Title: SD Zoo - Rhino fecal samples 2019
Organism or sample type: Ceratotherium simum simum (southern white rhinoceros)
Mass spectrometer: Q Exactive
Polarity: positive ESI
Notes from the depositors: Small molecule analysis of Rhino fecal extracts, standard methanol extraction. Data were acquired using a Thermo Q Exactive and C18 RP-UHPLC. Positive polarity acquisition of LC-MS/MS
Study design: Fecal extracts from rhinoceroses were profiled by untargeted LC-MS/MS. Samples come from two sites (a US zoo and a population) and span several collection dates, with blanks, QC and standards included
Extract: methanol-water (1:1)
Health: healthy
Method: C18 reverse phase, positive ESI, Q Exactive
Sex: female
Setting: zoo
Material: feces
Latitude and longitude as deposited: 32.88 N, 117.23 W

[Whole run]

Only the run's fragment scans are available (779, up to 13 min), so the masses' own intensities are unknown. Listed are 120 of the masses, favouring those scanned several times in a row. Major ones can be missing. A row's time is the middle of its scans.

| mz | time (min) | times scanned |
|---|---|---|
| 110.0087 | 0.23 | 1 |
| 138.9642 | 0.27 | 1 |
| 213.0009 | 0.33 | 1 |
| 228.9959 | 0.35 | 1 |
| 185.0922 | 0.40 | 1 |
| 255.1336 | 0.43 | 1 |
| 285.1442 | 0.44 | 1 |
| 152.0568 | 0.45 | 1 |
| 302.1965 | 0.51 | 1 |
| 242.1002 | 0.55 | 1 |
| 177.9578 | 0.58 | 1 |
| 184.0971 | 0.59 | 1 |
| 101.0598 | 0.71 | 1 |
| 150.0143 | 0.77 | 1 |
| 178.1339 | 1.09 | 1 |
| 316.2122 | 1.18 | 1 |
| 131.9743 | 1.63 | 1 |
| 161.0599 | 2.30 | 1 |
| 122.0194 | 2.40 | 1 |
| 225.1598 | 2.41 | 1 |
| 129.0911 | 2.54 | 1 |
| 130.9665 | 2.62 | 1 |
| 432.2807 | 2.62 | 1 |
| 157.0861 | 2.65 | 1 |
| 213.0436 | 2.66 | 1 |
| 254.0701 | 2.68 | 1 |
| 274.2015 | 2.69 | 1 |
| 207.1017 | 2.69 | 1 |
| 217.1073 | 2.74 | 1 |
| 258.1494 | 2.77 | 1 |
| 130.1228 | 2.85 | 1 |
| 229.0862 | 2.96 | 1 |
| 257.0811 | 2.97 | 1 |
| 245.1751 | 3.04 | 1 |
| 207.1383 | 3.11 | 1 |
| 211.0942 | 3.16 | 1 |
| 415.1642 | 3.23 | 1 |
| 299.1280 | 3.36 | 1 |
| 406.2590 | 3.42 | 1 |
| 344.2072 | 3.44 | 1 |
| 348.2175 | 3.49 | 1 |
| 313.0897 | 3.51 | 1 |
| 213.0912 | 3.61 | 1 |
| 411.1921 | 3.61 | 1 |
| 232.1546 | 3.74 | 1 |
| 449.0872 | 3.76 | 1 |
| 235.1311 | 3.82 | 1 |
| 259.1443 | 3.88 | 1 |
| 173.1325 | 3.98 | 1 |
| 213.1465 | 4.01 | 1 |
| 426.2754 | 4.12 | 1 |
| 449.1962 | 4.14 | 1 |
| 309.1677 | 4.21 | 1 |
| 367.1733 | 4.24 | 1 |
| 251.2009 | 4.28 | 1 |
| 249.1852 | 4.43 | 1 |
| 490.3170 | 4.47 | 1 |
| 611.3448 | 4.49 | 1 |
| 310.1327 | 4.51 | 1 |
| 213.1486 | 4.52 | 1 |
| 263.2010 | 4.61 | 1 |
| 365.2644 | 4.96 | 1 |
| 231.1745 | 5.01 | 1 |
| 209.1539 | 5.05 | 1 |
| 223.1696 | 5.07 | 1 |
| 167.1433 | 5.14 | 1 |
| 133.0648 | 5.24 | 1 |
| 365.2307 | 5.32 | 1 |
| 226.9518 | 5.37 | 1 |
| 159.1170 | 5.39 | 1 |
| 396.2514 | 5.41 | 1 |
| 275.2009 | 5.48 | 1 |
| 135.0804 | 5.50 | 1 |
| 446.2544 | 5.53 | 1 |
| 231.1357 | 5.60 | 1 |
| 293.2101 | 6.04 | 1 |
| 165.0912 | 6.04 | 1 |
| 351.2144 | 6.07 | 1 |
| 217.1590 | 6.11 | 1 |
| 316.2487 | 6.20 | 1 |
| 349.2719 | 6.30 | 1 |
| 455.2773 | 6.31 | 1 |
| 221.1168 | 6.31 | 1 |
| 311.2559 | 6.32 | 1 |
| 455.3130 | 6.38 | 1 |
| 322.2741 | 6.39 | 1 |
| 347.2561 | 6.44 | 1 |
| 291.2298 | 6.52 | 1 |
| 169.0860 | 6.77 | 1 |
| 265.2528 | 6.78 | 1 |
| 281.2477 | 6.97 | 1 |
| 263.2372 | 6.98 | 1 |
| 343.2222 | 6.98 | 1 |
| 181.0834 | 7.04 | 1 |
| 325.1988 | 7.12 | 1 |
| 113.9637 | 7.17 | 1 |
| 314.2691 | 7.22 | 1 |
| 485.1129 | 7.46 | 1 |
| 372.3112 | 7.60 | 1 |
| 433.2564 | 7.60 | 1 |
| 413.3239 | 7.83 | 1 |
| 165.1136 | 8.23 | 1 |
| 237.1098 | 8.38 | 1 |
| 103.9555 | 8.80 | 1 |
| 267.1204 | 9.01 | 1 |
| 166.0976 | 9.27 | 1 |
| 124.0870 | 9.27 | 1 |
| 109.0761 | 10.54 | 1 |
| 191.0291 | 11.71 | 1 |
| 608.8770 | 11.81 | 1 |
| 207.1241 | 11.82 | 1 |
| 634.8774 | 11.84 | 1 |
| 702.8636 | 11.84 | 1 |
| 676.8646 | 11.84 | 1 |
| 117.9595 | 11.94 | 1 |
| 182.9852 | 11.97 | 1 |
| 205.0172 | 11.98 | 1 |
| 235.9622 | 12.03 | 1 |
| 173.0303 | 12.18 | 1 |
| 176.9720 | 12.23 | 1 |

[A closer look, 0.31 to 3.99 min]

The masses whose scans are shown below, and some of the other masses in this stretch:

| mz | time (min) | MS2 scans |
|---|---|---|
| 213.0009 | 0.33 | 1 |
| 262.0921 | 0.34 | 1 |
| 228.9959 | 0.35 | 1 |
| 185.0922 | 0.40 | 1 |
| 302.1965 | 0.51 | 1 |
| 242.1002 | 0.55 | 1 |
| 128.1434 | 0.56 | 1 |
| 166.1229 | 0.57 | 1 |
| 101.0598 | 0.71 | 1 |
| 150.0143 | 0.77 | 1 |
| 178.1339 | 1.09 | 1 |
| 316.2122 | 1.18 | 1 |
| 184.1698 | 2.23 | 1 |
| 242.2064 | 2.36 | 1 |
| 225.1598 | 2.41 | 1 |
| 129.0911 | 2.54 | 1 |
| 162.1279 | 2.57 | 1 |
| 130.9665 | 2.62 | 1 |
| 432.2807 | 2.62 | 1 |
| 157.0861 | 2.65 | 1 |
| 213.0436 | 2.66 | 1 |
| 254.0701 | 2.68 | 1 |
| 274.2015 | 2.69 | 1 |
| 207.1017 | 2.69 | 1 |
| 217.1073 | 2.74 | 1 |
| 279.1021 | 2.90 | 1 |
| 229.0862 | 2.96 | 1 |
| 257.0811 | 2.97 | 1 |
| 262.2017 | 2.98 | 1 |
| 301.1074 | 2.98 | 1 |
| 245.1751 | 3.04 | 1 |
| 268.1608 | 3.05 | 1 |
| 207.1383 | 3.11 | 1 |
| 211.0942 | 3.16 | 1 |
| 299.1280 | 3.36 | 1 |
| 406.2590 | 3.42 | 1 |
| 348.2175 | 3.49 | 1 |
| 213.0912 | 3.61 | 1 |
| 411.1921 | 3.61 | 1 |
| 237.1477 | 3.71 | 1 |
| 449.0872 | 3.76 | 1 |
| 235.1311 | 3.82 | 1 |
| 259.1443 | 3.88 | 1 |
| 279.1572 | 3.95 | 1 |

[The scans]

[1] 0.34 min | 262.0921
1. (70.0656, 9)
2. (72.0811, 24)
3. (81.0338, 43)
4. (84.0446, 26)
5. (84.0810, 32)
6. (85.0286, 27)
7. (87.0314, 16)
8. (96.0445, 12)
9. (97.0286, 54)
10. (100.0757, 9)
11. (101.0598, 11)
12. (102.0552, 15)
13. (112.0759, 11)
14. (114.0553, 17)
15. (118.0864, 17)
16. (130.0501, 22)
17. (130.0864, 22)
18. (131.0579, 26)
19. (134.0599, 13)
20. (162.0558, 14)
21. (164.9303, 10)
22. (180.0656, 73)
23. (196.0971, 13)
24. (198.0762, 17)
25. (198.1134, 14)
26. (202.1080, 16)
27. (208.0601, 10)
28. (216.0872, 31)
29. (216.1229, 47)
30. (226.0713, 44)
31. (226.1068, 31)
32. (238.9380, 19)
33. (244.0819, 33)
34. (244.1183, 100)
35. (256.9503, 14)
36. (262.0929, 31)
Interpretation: Ion formula C10H16NO7+; adduct and structure open. Estimated probability 0.94.
Peak assignments:
- 262.0929 precursor
- 244.0819 C10H14NO6+ (loss of H2O)
- 226.0713 C10H12NO5+ (loss of 2 H2O)
- 216.0872 C9H14NO5+ (loss of CH2O2)
- 208.0601 C10H10NO4+ (loss of 3 H2O)
- 198.0762 C9H12NO4+ (loss of CH2O2 + H2O)
- 180.0656 C9H10NO3+
- 162.0558 C9H8NO2+
- 134.0599 C8H8NO+
- 130.0864 C6H12NO2+
- 130.0501 C5H8NO3+
- 118.0864 C5H12NO2+
- 114.0553 C5H8NO2+
- 112.0759 C6H10NO+
- 102.0552 C4H8NO2+
- 101.0598 C5H9O2+
- 100.0757 C5H10NO+
- 97.0286 C5H5O2+
- 96.0445 C5H6NO+
- 85.0286 C4H5O2+
- 84.0810 C5H10N+
- 84.0446 C4H6NO+
- 81.0338 C5H5O+
- 72.0811 C4H10N+
- 70.0656 C4H8N+

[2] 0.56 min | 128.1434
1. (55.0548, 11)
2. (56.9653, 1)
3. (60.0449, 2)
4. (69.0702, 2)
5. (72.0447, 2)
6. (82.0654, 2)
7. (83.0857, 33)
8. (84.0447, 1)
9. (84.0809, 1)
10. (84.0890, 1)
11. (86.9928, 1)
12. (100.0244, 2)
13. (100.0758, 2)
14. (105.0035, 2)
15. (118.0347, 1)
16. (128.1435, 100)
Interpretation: Ion formula C8H18N+; adduct and structure open. Estimated probability 1.00. Class: Organonitrogen compounds.
Peak assignments:
- 128.1435 precursor
- 83.0857 C6H11+ (loss of C2H7N)
- 69.0702 C5H9+ (loss of C3H9N)
- 55.0548 C4H7+ (loss of C4H11N)

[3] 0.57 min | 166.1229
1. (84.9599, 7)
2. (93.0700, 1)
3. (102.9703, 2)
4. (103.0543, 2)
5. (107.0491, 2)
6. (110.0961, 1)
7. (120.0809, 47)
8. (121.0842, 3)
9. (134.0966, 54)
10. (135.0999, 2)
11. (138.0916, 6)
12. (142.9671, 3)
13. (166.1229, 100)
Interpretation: Ion formula C10H16NO+; adduct and structure open. Estimated probability 0.99.
Peak assignments:
- 166.1229 precursor
- 138.0916 C8H12NO+ (loss of C2H4)
- 134.0966 C9H12N+ (loss of CH4O)
- 120.0809 C8H10N+ (loss of C2H6O)

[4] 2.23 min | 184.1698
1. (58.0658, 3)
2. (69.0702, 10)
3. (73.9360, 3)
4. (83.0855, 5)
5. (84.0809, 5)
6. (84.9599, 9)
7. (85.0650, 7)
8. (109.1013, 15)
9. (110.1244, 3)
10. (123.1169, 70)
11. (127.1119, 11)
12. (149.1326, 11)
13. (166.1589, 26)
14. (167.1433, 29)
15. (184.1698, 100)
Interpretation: Ion formula C11H22NO+; adduct and structure open. Estimated probability 0.97.
Peak assignments:
- 184.1698 precursor
- 167.1433 C11H19O+ (loss of NH3)
- 166.1589 C11H20N+ (loss of H2O)
- 149.1326 C11H17+ (loss of H2O + NH3)
- 127.1119 C8H15O+ (loss of C3H7N)
- 123.1169 C9H15+ (loss of C2H7NO)
- 109.1013 C8H13+ (loss of C3H9NO)
- 85.0650 C5H9O+ (loss of C6H13N)
- 84.0809 C5H10N+
- 83.0855 C6H11+
- 69.0702 C5H9+
- 58.0658 C3H8N+

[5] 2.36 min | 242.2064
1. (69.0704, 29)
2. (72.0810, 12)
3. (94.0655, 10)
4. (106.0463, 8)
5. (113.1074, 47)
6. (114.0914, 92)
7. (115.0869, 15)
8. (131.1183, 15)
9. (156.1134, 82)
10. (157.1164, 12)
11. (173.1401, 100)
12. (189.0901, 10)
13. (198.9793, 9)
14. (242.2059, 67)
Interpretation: Not annotated.

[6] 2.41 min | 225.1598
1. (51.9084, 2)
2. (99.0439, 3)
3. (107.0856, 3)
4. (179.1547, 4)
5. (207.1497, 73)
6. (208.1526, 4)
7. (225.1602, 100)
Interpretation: Ion C12H21N2O2+, likely [M+H]+ of C12H20N2O2; structure open. Estimated probability 0.96.
Peak assignments:
- 225.1602 precursor
- 207.1497 C12H19N2O+ (loss of H2O)
- 179.1547 C11H19N2+ (loss of CH2O2)
- 107.0856 C8H11+
- 99.0439 C5H7O2+
Structure candidates for C12H20N2O2 [M+H]+, most likely first:
- 16% 8-(1-methylimidazol-2-yl)octanoic acid, Cn1ccnc1CCCCCCCC(=O)O
- 84% other

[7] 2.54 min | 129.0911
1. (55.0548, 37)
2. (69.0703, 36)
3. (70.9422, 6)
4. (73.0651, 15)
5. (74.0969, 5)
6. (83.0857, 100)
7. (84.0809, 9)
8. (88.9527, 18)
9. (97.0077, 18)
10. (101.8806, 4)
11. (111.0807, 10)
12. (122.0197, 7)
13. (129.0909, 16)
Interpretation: Ion C7H13O2+, likely [M+H]+ of C7H12O2; structure open. Estimated probability 0.92.
Peak assignments:
- 129.0909 precursor
- 111.0807 C7H11O+ (loss of H2O)
- 83.0857 C6H11+ (loss of CH2O2)
- 73.0651 C4H9O+ (loss of C3H4O)
- 69.0703 C5H9+ (loss of C2H4O2)
- 55.0548 C4H7+ (loss of C3H6O2)

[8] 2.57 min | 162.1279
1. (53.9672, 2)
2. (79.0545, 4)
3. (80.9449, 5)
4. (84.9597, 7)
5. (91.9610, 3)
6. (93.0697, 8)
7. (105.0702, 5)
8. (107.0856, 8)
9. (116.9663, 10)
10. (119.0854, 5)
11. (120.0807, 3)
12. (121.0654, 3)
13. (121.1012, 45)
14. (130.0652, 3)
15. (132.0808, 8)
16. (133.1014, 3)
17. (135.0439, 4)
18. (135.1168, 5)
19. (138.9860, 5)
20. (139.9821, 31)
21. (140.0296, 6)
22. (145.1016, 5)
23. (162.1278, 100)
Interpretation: Ion formula C11H16N+; adduct and structure open. Estimated probability 0.95.
Peak assignments:
- 162.1278 precursor
- 145.1016 C11H13+ (loss of NH3)
- 135.1168 C10H15+ (loss of HCN)
- 133.1014 C10H13+ (loss of CH3N)
- 132.0808 C9H10N+ (loss of C2H6)
- 121.1012 C9H13+ (loss of C2H3N)
- 120.0807 C8H10N+ (loss of C3H6)
- 119.0854 C9H11+ (loss of C2H5N)
- 107.0856 C8H11+ (loss of C3H5N)
- 105.0702 C8H9+ (loss of C3H7N)
- 93.0697 C7H9+ (loss of C4H7N)
- 79.0545 C6H7+ (loss of C5H9N)

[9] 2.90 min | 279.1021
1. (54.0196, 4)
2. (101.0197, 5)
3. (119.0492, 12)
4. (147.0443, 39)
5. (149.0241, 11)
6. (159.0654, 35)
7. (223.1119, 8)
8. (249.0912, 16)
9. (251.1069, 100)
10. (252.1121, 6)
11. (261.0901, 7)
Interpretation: Ion formula C18H15O3+; adduct and structure open. Estimated probability 1.00.
Peak assignments:
- 251.1069 C17H15O2+ (loss of CO)
- 249.0912 C17H13O2+ (loss of CH2O)
- 223.1119 C16H15O+ (loss of C2O2)
- 149.0241 C8H5O3+
- 147.0443 C9H7O2+
- 119.0492 C8H7O+

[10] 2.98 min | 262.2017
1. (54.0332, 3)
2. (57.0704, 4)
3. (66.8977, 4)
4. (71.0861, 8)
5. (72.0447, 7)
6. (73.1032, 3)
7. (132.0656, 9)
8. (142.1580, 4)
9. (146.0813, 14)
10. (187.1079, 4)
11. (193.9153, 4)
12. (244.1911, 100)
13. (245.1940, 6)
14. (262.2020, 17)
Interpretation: Ion C13H28NO4+, likely [M+H]+ of C13H27NO4; structure open. Estimated probability 0.97.
Peak assignments:
- 262.2020 precursor
- 244.1911 C13H26NO3+ (loss of H2O)
- 146.0813 C6H12NO3+
- 132.0656 C5H10NO3+
- 72.0447 C3H6NO+
- 71.0861 C5H11+
- 57.0704 C4H9+

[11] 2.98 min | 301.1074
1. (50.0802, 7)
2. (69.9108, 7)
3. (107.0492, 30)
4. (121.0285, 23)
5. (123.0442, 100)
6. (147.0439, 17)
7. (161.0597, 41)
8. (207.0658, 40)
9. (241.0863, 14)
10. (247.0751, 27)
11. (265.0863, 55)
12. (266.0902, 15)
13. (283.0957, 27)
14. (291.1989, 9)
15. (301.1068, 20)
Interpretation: Ion C17H17O5+, likely [M+H]+ of C17H16O5; structure open. Estimated probability 0.91.
Peak assignments:
- 301.1068 precursor
- 265.0863 C17H13O3+ (loss of 2 H2O)
- 247.0751 C17H11O2+ (loss of 3 H2O)
- 241.0863 C15H13O3+ (loss of C2H4O2)
- 207.0658 C11H11O4+ (loss of C6H6O)
- 161.0597 C10H9O2+
- 147.0439 C9H7O2+
- 123.0442 C7H7O2+
- 121.0285 C7H5O2+
- 107.0492 C7H7O+

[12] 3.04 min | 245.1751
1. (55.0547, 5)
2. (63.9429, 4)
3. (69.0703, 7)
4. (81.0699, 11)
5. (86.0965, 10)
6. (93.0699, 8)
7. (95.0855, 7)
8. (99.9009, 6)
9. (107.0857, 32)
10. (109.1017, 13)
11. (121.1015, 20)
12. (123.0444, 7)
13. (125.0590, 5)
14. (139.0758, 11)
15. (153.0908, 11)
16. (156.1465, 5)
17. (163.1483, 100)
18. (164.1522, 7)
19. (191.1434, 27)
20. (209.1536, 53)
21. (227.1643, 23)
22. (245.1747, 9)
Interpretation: Ion C13H25O4+, likely [M+H]+ of C13H24O4; structure open. Estimated probability 0.98.
Peak assignments:
- 245.1747 precursor
- 227.1643 C13H23O3+ (loss of H2O)
- 209.1536 C13H21O2+ (loss of 2 H2O)
- 191.1434 C13H19O+ (loss of 3 H2O)
- 163.1483 C12H19+
- 125.0590 C7H9O2+
- 123.0444 C7H7O2+
- 121.1015 C9H13+
- 109.1017 C8H13+
- 107.0857 C8H11+
- 95.0855 C7H11+
- 93.0699 C7H9+
- 81.0699 C6H9+
- 69.0703 C5H9+
- 55.0547 C4H7+

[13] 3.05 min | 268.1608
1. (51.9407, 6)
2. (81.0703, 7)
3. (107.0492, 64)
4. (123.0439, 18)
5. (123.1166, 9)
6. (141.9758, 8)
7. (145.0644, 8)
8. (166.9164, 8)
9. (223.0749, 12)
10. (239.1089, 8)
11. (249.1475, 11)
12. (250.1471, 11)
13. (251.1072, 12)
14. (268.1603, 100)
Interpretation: No annotation.

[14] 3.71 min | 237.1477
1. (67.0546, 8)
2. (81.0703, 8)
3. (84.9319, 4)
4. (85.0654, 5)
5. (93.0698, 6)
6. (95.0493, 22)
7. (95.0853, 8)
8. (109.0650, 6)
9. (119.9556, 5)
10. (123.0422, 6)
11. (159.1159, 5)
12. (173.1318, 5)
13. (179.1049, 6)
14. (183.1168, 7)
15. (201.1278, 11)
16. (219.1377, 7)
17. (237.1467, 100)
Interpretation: Precursor loses H2O to 219.1377, 3 H2O to 183.1168, CH2O2 + H2O to 173.1318. Low-mass fragments fit 109.0650 C7H9O+, 95.0853 C7H11+, 95.0493 C6H7O+, 93.0698 C7H9+, 81.0703 C6H9+, 67.0546 C5H7+.

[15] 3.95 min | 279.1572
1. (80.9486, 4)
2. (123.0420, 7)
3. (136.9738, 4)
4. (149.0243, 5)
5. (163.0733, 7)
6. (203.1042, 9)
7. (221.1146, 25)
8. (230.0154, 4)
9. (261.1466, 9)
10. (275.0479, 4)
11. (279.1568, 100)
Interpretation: Ion formula C14H24NaO4+; adduct and structure open. Estimated probability 0.94.
Peak assignments:
- 279.1568 precursor
- 261.1466 C14H22NaO3+ (loss of H2O)
- 221.1146 C11H18NaO3+ (loss of C3H6O)
- 203.1042 C11H16NaO2+ (loss of C3H8O2)
- 163.0733 C8H12NaO2+
- 123.0420 C5H8NaO2+

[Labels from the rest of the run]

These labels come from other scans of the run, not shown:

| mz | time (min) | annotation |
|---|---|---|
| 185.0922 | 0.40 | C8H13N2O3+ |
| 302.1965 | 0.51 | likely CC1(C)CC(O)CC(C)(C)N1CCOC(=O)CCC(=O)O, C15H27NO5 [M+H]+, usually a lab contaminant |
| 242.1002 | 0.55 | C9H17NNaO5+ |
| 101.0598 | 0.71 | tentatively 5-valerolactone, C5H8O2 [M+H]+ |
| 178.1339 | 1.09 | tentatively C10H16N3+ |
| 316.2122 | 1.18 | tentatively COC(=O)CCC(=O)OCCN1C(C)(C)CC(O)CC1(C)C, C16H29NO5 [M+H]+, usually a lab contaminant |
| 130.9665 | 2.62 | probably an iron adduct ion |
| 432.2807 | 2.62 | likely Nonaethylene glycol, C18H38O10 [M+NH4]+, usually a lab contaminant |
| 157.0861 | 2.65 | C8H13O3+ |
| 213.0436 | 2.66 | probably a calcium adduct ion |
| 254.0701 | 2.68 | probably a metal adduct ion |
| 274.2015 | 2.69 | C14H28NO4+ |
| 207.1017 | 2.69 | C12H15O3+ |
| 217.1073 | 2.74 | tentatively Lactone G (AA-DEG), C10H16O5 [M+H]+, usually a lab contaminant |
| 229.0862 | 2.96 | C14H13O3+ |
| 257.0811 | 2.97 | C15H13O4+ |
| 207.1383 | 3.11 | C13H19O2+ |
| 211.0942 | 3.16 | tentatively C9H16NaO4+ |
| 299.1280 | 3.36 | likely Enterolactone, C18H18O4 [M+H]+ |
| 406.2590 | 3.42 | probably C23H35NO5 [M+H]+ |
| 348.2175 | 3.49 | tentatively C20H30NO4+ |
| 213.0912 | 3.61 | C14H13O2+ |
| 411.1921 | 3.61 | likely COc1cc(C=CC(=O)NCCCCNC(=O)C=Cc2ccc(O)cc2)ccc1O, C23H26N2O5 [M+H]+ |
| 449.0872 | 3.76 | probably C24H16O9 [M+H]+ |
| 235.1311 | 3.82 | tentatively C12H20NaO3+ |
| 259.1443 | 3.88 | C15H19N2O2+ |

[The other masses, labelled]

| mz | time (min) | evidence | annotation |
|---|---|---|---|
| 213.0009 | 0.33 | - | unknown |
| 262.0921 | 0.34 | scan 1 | C10H16NO7+ |
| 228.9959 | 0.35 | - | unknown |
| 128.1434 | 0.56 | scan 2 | C8H18N+ |
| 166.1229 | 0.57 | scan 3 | C10H16NO+ |
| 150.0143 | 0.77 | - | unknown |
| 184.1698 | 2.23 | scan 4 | C11H22NO+ |
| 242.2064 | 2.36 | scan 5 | unknown |
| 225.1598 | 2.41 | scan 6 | probably C12H20N2O2 [M+H]+ |
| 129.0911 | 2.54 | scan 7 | probably C7H12O2 [M+H]+ |
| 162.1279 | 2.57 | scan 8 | C11H16N+ |
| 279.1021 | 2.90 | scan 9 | C18H15O3+ |
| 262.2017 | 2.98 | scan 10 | probably C13H27NO4 [M+H]+ |
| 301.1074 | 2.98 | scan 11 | probably C17H16O5 [M+H]+ |
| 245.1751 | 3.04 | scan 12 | probably C13H24O4 [M+H]+ |
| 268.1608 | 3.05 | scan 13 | unknown |
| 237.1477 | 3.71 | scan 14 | unknown |
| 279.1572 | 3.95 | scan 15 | C14H24NaO4+ |